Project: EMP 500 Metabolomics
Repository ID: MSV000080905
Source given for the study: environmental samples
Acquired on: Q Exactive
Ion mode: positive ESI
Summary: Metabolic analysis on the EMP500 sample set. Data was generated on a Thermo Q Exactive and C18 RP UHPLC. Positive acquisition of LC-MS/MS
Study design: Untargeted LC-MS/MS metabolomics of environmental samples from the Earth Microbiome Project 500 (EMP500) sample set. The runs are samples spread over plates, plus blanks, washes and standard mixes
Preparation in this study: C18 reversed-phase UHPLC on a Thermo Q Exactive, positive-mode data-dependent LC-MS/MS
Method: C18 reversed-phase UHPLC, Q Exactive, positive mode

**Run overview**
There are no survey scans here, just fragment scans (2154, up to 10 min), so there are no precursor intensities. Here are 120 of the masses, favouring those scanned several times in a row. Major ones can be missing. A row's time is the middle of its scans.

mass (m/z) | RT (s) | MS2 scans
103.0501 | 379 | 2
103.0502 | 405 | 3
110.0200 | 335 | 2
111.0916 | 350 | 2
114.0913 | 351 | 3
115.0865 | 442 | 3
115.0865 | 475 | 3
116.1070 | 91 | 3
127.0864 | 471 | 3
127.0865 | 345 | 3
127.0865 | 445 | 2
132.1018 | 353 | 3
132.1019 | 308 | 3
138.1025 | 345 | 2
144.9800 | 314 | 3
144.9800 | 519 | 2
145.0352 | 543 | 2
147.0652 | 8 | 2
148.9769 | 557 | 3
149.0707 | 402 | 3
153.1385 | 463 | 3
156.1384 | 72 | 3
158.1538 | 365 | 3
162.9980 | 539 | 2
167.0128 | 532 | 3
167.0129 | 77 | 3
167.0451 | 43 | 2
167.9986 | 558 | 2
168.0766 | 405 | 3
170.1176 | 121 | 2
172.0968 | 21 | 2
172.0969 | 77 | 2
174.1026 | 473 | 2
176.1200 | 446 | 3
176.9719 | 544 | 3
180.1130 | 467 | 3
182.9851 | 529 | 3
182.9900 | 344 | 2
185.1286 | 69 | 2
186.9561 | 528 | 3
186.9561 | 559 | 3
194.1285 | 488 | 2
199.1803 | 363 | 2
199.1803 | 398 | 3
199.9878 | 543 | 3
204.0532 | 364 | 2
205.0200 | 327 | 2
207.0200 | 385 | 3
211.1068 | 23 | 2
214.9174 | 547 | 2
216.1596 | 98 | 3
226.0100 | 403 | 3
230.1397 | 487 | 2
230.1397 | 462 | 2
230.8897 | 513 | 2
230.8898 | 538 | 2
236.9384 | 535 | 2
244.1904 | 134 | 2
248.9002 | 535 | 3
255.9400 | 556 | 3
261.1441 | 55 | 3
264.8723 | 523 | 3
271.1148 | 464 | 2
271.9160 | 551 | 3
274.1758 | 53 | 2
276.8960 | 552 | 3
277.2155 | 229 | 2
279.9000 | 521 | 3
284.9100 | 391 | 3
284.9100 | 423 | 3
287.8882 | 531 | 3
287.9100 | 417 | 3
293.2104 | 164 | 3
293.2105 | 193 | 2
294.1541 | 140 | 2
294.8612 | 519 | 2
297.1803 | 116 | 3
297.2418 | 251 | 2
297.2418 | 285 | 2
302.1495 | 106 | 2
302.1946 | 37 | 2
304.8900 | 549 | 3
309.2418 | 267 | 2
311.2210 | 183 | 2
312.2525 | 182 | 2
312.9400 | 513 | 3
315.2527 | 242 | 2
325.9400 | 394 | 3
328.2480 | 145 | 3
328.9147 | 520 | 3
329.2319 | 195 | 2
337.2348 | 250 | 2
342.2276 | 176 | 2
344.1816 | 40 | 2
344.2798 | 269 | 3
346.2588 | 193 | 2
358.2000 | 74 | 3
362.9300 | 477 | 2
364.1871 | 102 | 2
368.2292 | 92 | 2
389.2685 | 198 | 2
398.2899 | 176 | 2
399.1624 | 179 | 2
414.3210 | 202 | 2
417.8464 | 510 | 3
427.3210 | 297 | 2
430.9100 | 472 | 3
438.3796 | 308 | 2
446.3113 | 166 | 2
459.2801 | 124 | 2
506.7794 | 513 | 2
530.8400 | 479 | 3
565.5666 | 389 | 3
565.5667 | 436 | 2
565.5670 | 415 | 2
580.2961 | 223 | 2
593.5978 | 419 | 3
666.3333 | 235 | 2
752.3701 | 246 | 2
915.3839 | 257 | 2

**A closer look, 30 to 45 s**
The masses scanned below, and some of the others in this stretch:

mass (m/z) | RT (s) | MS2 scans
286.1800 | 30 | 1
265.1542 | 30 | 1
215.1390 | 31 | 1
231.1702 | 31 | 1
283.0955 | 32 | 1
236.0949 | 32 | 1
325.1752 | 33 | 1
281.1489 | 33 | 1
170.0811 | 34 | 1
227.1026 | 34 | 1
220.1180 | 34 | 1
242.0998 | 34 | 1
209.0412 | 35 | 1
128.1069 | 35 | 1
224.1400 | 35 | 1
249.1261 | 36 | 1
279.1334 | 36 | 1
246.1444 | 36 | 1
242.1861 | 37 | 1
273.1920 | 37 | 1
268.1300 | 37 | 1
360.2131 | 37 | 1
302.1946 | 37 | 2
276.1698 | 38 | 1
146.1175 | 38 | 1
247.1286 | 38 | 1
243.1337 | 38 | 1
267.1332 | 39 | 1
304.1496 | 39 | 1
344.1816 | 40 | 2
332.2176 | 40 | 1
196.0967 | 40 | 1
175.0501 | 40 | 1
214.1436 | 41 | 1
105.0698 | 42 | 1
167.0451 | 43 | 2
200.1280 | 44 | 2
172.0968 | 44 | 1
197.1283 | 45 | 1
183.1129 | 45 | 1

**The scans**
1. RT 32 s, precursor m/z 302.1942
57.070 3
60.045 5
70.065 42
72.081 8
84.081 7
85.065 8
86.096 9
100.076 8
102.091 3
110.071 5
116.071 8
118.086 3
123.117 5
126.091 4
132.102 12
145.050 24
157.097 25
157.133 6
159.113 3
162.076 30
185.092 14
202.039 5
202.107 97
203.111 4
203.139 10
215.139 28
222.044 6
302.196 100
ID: C15H28NO5+; most likely C15H27NO5 as [M+H]+. No structure assigned. A better scan would help confirm this. Estimated probability 0.79.
Ranked candidates for C15H27NO5 [M+H]+: CC1(C)CC(O)CC(C)(C)N1CCOC(=O)CCC(=O)O, p=39% | CC1(C)CC(O)CC(C)(C)N1CCOC(=O)CCOC=O, p=3% | something else, p=58%
Fragment ions: m/z 60.045 C2H6NO+ | m/z 70.065 C4H8N+ | m/z 72.081 C4H10N+ | m/z 84.081 C5H10N+ | m/z 85.065 C5H9O+ | m/z 86.096 C5H12N+ | m/z 100.076 C5H10NO+ | m/z 116.071 C5H10NO2+ | m/z 123.117 C9H15+ | m/z 126.091 C7H12NO+ | m/z 132.102 C6H14NO2+ | m/z 145.050 C6H9O4+ | m/z 162.076 C6H12NO4+ | m/z 202.107 C9H16NO4+ | m/z 302.196 precursor

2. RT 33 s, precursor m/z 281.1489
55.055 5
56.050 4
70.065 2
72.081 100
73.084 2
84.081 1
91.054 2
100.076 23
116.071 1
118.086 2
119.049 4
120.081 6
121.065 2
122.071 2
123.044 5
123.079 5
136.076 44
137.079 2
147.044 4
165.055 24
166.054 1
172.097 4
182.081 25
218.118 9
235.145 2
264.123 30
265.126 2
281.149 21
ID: Level 3: C14H20N2O4 | [M+H]+ | Val-Tyr or isomer | C(=O)(NC(Cc1ccc(O)cc1)C(=O)O)C(N)C(C)C.
Fragment ions: m/z 55.055 C4H7+ | m/z 72.081 C4H10N+ | m/z 91.054 C7H7+ | m/z 119.049 C8H7O+ | m/z 123.044 C7H7O2+ | m/z 136.076 C8H10NO+ | m/z 147.044 C9H7O2+ | m/z 165.055 C9H9O3+ | m/z 182.081 C9H12NO3+ | m/z 235.145 C13H19N2O2+ | m/z 281.149 precursor

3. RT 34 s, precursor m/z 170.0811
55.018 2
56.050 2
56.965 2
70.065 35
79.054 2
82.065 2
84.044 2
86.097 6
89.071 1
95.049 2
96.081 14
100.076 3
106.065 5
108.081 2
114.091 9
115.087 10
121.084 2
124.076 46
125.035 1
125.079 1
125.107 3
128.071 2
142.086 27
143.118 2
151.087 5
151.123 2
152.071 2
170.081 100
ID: Composition C8H12NO3+; not identified further. Estimated probability 1.00.
Ranked candidates for C8H11NO3 [M+H]+: CC1OC(=O)C2CCCN2C1=O, p=13% | something else, p=87%
Fragment ions: m/z 56.050 C3H6N+ | m/z 70.065 C4H8N+ | m/z 86.097 C5H12N+ | m/z 96.081 C6H10N+ | m/z 100.076 C5H10NO+ | m/z 106.065 C7H8N+ | m/z 114.091 C6H12NO+ | m/z 124.076 C7H10NO+ | m/z 142.086 C7H12NO2+ | m/z 152.071 C8H10NO2+ | m/z 170.081 precursor

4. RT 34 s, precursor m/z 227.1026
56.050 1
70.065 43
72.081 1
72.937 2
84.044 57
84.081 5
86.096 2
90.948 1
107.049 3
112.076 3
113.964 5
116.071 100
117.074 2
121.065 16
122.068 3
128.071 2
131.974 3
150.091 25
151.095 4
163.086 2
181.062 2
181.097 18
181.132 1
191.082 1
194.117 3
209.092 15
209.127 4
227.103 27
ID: Level 3: C10H14N2O4 | [M+H]+ | PyroGlu-Pro or isomer | O=C1CCC(C(=O)N2CCCC2C(=O)O)N1.
Fragment ions: m/z 56.050 C3H6N+ | m/z 70.065 C4H8N+ | m/z 84.044 C4H6NO+ | m/z 84.081 C5H10N+ | m/z 116.071 C5H10NO2+ | m/z 181.097 C9H13N2O2+ | m/z 209.092 C10H13N2O3+ | m/z 227.103 precursor

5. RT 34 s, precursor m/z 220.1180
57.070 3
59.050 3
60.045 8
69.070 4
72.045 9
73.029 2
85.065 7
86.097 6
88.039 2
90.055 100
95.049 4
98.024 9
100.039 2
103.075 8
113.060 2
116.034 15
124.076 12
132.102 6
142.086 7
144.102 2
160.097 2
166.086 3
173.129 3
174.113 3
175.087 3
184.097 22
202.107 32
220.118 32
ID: Level 2: pantothenic acid | C9H17NO5 | [M+H]+ | CC(C)(CO)C(O)C(=O)NCCC(=O)O Isomers are not excluded.
Fragment ions: m/z 57.070 C4H9+ | m/z 59.050 C3H7O+ | m/z 69.070 C5H9+ | m/z 72.045 C3H6NO+ | m/z 73.029 C3H5O2+ | m/z 85.065 C5H9O+ | m/z 86.097 C5H12N+ | m/z 90.055 C3H8NO2+ | m/z 95.049 C6H7O+ | m/z 98.024 C4H4NO2+ | m/z 100.039 C4H6NO2+ | m/z 103.075 C5H11O2+ (*C(O)C(C)(C)CO) | m/z 113.060 C6H9O2+ | m/z 116.034 C4H6NO3+ (*C(=O)NCCC(=O)O) | m/z 124.076 C7H10NO+ | m/z 142.086 C7H12NO2+ | m/z 160.097 C7H14NO3+ (*CNC(=O)C(O)C(C)(C)CO) | m/z 166.086 C9H12NO2+ | m/z 174.113 C8H16NO3+ | m/z 184.097 C9H14NO3+ | m/z 202.107 C9H16NO4+ | m/z 220.118 precursor

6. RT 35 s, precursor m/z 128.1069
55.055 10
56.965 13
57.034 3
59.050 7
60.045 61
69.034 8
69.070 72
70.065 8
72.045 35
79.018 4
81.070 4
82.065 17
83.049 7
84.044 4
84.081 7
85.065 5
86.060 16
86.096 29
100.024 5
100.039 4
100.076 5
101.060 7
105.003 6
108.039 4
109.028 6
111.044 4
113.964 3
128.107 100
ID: Composition C7H14NO+; not identified further. Estimated probability 1.00.
Fragment ions: m/z 55.055 C4H7+ | m/z 57.034 C3H5O+ | m/z 59.050 C3H7O+ | m/z 60.045 C2H6NO+ | m/z 69.034 C4H5O+ | m/z 69.070 C5H9+ | m/z 70.065 C4H8N+ | m/z 72.045 C3H6NO+ | m/z 81.070 C6H9+ | m/z 82.065 C5H8N+ | m/z 83.049 C5H7O+ | m/z 84.044 C4H6NO+ | m/z 84.081 C5H10N+ | m/z 85.065 C5H9O+ | m/z 86.060 C4H8NO+ | m/z 86.096 C5H12N+ | m/z 100.076 C5H10NO+ | m/z 128.107 precursor

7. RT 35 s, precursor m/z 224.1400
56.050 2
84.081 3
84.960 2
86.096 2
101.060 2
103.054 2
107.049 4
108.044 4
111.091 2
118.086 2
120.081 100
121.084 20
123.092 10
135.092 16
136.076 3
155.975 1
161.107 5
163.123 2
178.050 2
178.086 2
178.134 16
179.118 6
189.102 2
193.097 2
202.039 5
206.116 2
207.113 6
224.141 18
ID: Best ion formula, uncertain: C11H18N3O2+. This spectrum alone may not be enough to confirm it. Estimated probability 0.84.
Fragment ions: m/z 107.049 C7H7O+ | m/z 108.044 C6H6NO+ | m/z 120.081 C8H10N+ | m/z 123.092 C7H11N2+ | m/z 135.092 C8H11N2+ | m/z 161.107 C10H13N2+ | m/z 178.134 C10H16N3+ | m/z 179.118 C10H15N2O+ | m/z 207.113 C11H15N2O2+ | m/z 224.141 precursor

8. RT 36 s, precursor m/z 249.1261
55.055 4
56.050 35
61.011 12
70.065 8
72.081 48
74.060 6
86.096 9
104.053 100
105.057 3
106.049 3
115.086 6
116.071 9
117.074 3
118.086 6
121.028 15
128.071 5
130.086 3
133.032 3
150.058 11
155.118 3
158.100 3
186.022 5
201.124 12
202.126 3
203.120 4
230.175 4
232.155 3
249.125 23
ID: Tentative: met-val (C10H20N2O3S, [M+H]+), CSCCC(N)C(=O)NC(C(=O)O)C(C)C, or a close isomer.
Fragment ions: m/z 55.055 C4H7+ | m/z 56.050 C3H6N+ | m/z 61.011 C2H5S+ | m/z 70.065 C4H8N+ | m/z 72.081 C4H10N+ | m/z 74.060 C3H8NO+ | m/z 86.096 C5H12N+ | m/z 104.053 C4H10NS+ | m/z 116.071 C5H10NO2+ | m/z 118.086 C5H12NO2+ | m/z 155.118 C8H15N2O+ | m/z 158.100 C8H16NS+ | m/z 201.124 C9H17N2O3+ | m/z 249.125 precursor

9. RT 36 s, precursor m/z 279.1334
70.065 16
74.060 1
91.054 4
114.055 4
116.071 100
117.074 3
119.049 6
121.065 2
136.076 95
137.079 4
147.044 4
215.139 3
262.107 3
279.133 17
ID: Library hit: tyrosyl-proline; C14H18N2O4; [M+H]+; NC(Cc1ccc(O)cc1)C(=O)N1CCCC1C(=O)O.
Fragment ions: m/z 70.065 C4H8N+ pyrrolinium (proline/pyrrolidine immonium) | m/z 91.054 C7H7+ benzyl/tropylium | m/z 114.055 C5H8NO2+ (*N1CCCC1C(=O)O) | m/z 116.071 C5H10NO2+ (*N1CCCC1C(=O)O) | m/z 119.049 C8H7O+ | m/z 121.065 C8H9O+ | m/z 136.076 C8H10NO+ tyrosine immonium | m/z 147.044 C9H7O2+ | m/z 262.107 C14H16NO4+ | m/z 279.133 precursor

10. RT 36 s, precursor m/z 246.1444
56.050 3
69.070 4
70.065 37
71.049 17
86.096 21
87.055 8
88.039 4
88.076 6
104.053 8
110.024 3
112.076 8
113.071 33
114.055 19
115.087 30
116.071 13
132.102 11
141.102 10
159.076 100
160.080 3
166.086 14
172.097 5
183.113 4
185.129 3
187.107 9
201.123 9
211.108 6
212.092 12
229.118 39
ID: Level 3: related to the [M+H]+ ion of 3-hydroxybutyroyl citrulline, CC(O)CC(=O)NC(CCCNC(N)=O)C(=O)O, with -O (-15.9949 Da). Formula C10H19N3O4, [M+H]+. The link is tentative.
Fragment ions: m/z 70.065 C4H8N+ | m/z 71.049 C4H7O+ | m/z 88.076 C4H10NO+ | m/z 113.071 C5H9N2O+ | m/z 114.055 C5H8NO2+ | m/z 115.087 C5H11N2O+ | m/z 116.071 C5H10NO2+ | m/z 141.102 C7H13N2O+ | m/z 159.076 C6H11N2O3+ | m/z 183.113 C9H15N2O2+ | m/z 185.129 C9H17N2O2+ | m/z 201.123 C9H17N2O3+ | m/z 211.108 C10H15N2O3+ | m/z 229.118 C10H17N2O4+

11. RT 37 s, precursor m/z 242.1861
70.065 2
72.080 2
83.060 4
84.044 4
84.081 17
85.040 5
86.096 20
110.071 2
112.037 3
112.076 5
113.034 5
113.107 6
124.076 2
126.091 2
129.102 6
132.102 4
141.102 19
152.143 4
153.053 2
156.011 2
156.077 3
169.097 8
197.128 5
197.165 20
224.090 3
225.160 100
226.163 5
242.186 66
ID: C12H24N3O2+; most likely C12H23N3O2 as [M+H]+. No structure assigned. Estimated probability 0.73.
Ranked candidates for C12H23N3O2 [M+H]+: 3-(4-aminobutyl)-6-(2-methylpropyl)piperazine-2,5-dione, CC(C)CC1NC(=O)C(CCCCN)NC1=O, p=40% | 3-(4-aminobutyl)-6-[(2S)-butan-2-yl]piperazine-2,5-dione, CCC(C)C1NC(=O)C(CCCCN)NC1=O (in silico), p=10% | something else, p=50%
Fragment ions: m/z 83.060 C4H7N2+ | m/z 84.044 C4H6NO+ | m/z 84.081 C5H10N+ | m/z 85.040 C3H5N2O+ | m/z 86.096 C5H12N+ | m/z 112.076 C6H10NO+ | m/z 113.034 C4H5N2O2+ | m/z 113.107 C6H13N2+ | m/z 129.102 C6H13N2O+ | m/z 141.102 C7H13N2O+ | m/z 169.097 C8H13N2O2+ | m/z 197.128 C10H17N2O2+ | m/z 197.165 C11H21N2O+ | m/z 225.160 C12H21N2O2+ | m/z 242.186 precursor

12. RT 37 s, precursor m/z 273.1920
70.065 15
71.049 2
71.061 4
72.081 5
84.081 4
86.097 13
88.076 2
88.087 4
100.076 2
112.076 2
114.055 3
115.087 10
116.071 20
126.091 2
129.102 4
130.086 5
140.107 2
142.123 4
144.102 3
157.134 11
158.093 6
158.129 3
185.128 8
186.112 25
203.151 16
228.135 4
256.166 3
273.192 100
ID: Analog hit: C4:0 N-Acyl Arginine | CCCC(=O)NC(CCCN=C(N)N)C(=O)O | [M+H]+ | delta +28.0313 | +C2H4. Likely C12H24N4O3, observed as [M+H]+. The formula is firmer than the structure.
Fragment ions: m/z 70.065 C4H8N+ | m/z 71.049 C4H7O+ | m/z 72.081 C4H10N+ | m/z 88.076 C4H10NO+ | m/z 88.087 C3H10N3+ | m/z 100.076 C5H10NO+ | m/z 115.087 C5H11N2O+ | m/z 116.071 C5H10NO2+ | m/z 126.091 C7H12NO+ | m/z 140.107 C8H14NO+ | m/z 142.123 C8H16NO+ | m/z 144.102 C7H14NO2+ | m/z 158.093 C6H12N3O2+ | m/z 158.129 C7H16N3O+ | m/z 185.128 C9H17N2O2+ | m/z 186.112 C9H16NO3+ | m/z 203.151 C8H19N4O2+ | m/z 228.135 C10H18N3O3+ | m/z 256.166 C12H22N3O3+ | m/z 273.192 precursor

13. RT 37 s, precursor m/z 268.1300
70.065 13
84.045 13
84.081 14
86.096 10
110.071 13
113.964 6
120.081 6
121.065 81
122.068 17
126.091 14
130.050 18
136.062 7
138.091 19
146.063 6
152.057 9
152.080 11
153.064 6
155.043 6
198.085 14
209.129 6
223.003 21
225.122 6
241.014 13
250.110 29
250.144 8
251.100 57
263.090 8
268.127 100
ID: Low-mass fragments fit 136.062 C5H6N5+, 130.050 C5H8NO3+, 121.065 C8H9O+, 120.081 C8H10N+, 110.071 C5H8N3+, 86.096 C5H12N+, 84.081 C5H10N+, 84.045 C4H6NO+, 70.065 C4H8N+. No formula scored well. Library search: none.

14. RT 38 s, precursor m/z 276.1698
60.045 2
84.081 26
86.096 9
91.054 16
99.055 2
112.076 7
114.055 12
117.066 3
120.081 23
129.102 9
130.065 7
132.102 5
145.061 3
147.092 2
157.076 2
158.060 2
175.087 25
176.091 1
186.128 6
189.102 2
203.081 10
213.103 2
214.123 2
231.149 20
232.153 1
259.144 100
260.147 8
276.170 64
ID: Composition C15H22N3O2+; not identified further. Estimated probability 1.00.
Ranked candidates for C15H21N3O2 [M+H]+: 3-(4-aminobutyl)-6-benzylpiperazine-2,5-dione, NCCCCC1NC(=O)C(Cc2ccccc2)NC1=O, p=41% | something else, p=59%
Fragment ions: m/z 84.081 C5H10N+ | m/z 86.096 C5H12N+ | m/z 91.054 C7H7+ | m/z 112.076 C6H10NO+ | m/z 114.055 C5H8NO2+ | m/z 120.081 C8H10N+ | m/z 129.102 C6H13N2O+ | m/z 130.065 C9H8N+ | m/z 132.102 C6H14NO2+ | m/z 175.087 C10H11N2O+ | m/z 186.128 C13H16N+ | m/z 203.081 C11H11N2O2+ | m/z 231.149 C14H19N2O+ | m/z 259.144 C15H19N2O2+ | m/z 276.170 precursor

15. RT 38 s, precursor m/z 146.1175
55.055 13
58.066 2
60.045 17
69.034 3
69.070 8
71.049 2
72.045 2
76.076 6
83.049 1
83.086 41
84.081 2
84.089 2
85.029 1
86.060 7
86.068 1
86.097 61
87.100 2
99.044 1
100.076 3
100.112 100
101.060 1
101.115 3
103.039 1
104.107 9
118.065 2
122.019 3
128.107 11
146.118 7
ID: Composition C7H16NO2+; not identified further. Estimated probability 1.00. Class: Carboxylic acids and derivatives.
Fragment ions: m/z 55.055 C4H7+ | m/z 60.045 C2H6NO+ | m/z 69.070 C5H9+ | m/z 76.076 C3H10NO+ | m/z 83.086 C6H11+ | m/z 86.060 C4H8NO+ | m/z 86.097 C5H12N+ | m/z 100.112 C6H14N+ | m/z 104.107 C5H14NO+ | m/z 128.107 C7H14NO+ | m/z 146.118 precursor

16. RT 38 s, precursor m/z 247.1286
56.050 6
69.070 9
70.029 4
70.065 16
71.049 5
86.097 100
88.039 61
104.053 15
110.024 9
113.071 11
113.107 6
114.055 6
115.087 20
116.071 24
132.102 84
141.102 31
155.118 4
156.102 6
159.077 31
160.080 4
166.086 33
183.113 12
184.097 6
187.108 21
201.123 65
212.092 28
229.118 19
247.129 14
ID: C10H19N2O5+; most likely C10H18N2O5 as [M+H]+. No structure assigned. Estimated probability 0.96.
Fragment ions: m/z 56.050 C3H6N+ | m/z 69.070 C5H9+ | m/z 70.029 C3H4NO+ | m/z 70.065 C4H8N+ | m/z 71.049 C4H7O+ | m/z 86.097 C5H12N+ | m/z 88.039 C3H6NO2+ | m/z 110.024 C5H4NO2+ | m/z 113.071 C5H9N2O+ | m/z 113.107 C6H13N2+ | m/z 114.055 C5H8NO2+ | m/z 115.087 C5H11N2O+ | m/z 116.071 C5H10NO2+ | m/z 132.102 C6H14NO2+ | m/z 141.102 C7H13N2O+ | m/z 156.102 C8H14NO2+ | m/z 159.077 C6H11N2O3+ | m/z 166.086 C9H12NO2+ | m/z 183.113 C9H15N2O2+ | m/z 184.097 C9H14NO3+ | m/z 187.108 C8H15N2O3+ | m/z 201.123 C9H17N2O3+ | m/z 212.092 C10H14NO4+ | m/z 229.118 C10H17N2O4+ | m/z 247.129 precursor

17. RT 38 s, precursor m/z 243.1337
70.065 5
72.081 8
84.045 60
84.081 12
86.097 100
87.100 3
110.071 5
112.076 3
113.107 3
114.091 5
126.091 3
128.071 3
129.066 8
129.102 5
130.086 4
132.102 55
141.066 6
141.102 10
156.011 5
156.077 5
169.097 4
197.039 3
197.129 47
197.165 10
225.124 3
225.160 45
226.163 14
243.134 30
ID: Composition C11H19N2O4+; not identified further. Estimated probability 1.00.
Fragment ions: m/z 70.065 C4H8N+ | m/z 72.081 C4H10N+ | m/z 84.045 C4H6NO+ | m/z 84.081 C5H10N+ | m/z 86.097 C5H12N+ | m/z 114.091 C6H12NO+ | m/z 129.066 C5H9N2O2+ | m/z 129.102 C6H13N2O+ | m/z 132.102 C6H14NO2+ | m/z 141.066 C6H9N2O2+ | m/z 141.102 C7H13N2O+ | m/z 197.129 C10H17N2O2+ | m/z 243.134 precursor

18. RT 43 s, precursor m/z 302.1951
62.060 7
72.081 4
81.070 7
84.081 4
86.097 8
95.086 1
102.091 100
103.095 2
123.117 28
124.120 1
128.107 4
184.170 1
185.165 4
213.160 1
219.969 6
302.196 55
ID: [M+H]+ of C15H27NO5; best candidate, uncertain: CC1(C)CC(OC(=O)CCC(=O)O)CC(C)(C)N1CCO. Estimated probability 0.64.
Ranked candidates for C15H27NO5 [M+H]+: CC1(C)CC(OC(=O)CCC(=O)O)CC(C)(C)N1CCO, p=64% | CC1(C)CC(O)CC(C)(C)N1CCOC(=O)CCC(=O)O, p=5% | CCON1C(C)(C)CC(OC(=O)CCC(=O)O)CC1(C)C, p=4% | CC(O)N1C(C)(C)CC(OC(=O)CCC(=O)O)CC1(C)C, p=3% | something else, p=24%
Fragment ions: m/z 62.060 C2H8NO+ | m/z 72.081 C4H10N+ | m/z 81.070 C6H9+ | m/z 86.097 C5H12N+ | m/z 102.091 C5H12NO+ | m/z 123.117 C9H15+ | m/z 302.196 precursor

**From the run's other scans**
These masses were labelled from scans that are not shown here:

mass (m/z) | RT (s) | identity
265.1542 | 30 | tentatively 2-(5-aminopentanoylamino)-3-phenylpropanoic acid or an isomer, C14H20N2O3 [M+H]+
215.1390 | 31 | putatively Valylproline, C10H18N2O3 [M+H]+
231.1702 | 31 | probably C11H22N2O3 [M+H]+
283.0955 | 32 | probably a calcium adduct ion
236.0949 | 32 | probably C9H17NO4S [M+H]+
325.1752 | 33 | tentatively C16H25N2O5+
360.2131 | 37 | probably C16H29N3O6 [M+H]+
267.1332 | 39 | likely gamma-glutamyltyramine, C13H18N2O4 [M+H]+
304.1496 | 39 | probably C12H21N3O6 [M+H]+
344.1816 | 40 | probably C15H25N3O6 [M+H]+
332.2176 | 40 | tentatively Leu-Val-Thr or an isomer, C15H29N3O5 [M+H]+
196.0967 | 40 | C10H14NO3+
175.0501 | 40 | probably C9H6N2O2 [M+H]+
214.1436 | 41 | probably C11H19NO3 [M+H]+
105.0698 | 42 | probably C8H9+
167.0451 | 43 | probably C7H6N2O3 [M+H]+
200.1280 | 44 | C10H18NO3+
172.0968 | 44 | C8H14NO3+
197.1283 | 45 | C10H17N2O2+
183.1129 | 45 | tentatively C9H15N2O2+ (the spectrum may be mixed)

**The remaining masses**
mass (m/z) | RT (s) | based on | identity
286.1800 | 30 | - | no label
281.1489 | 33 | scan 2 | tentatively Val-Tyr or an isomer, C14H20N2O4 [M+H]+
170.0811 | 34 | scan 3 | C8H12NO3+
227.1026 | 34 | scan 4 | tentatively PyroGlu-Pro or an isomer, C10H14N2O4 [M+H]+
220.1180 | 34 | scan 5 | putatively pantothenic acid, C9H17NO5 [M+H]+
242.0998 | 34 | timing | probably [M+Na]+ of the molecule that gives 220.1180 (putatively pantothenic acid)
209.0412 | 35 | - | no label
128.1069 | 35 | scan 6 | C7H14NO+
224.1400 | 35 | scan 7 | tentatively C11H18N3O2+
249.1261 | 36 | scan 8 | tentatively met-val or an isomer, C10H20N2O3S [M+H]+
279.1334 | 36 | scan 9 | putatively tyrosyl-proline, C14H18N2O4 [M+H]+
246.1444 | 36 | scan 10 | probably C10H19N3O4 [M+H]+
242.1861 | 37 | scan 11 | probably C12H23N3O2 [M+H]+
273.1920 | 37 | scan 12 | probably C12H24N4O3 [M+H]+
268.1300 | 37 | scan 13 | no label
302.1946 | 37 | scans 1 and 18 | tentatively CC1(C)CC(OC(=O)CCC(=O)O)CC(C)(C)N1CCO, C15H27NO5 [M+H]+, usually a lab contaminant
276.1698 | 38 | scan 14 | C15H22N3O2+
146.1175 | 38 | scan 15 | C7H16NO2+
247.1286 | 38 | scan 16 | probably C10H18N2O5 [M+H]+
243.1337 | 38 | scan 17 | C11H19N2O4+

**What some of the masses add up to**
- At 34 s, 2 masses probably come from one molecule, putatively pantothenic acid (C9H17NO5): 220.1180 [M+H]+ and 242.0998 [M+Na]+.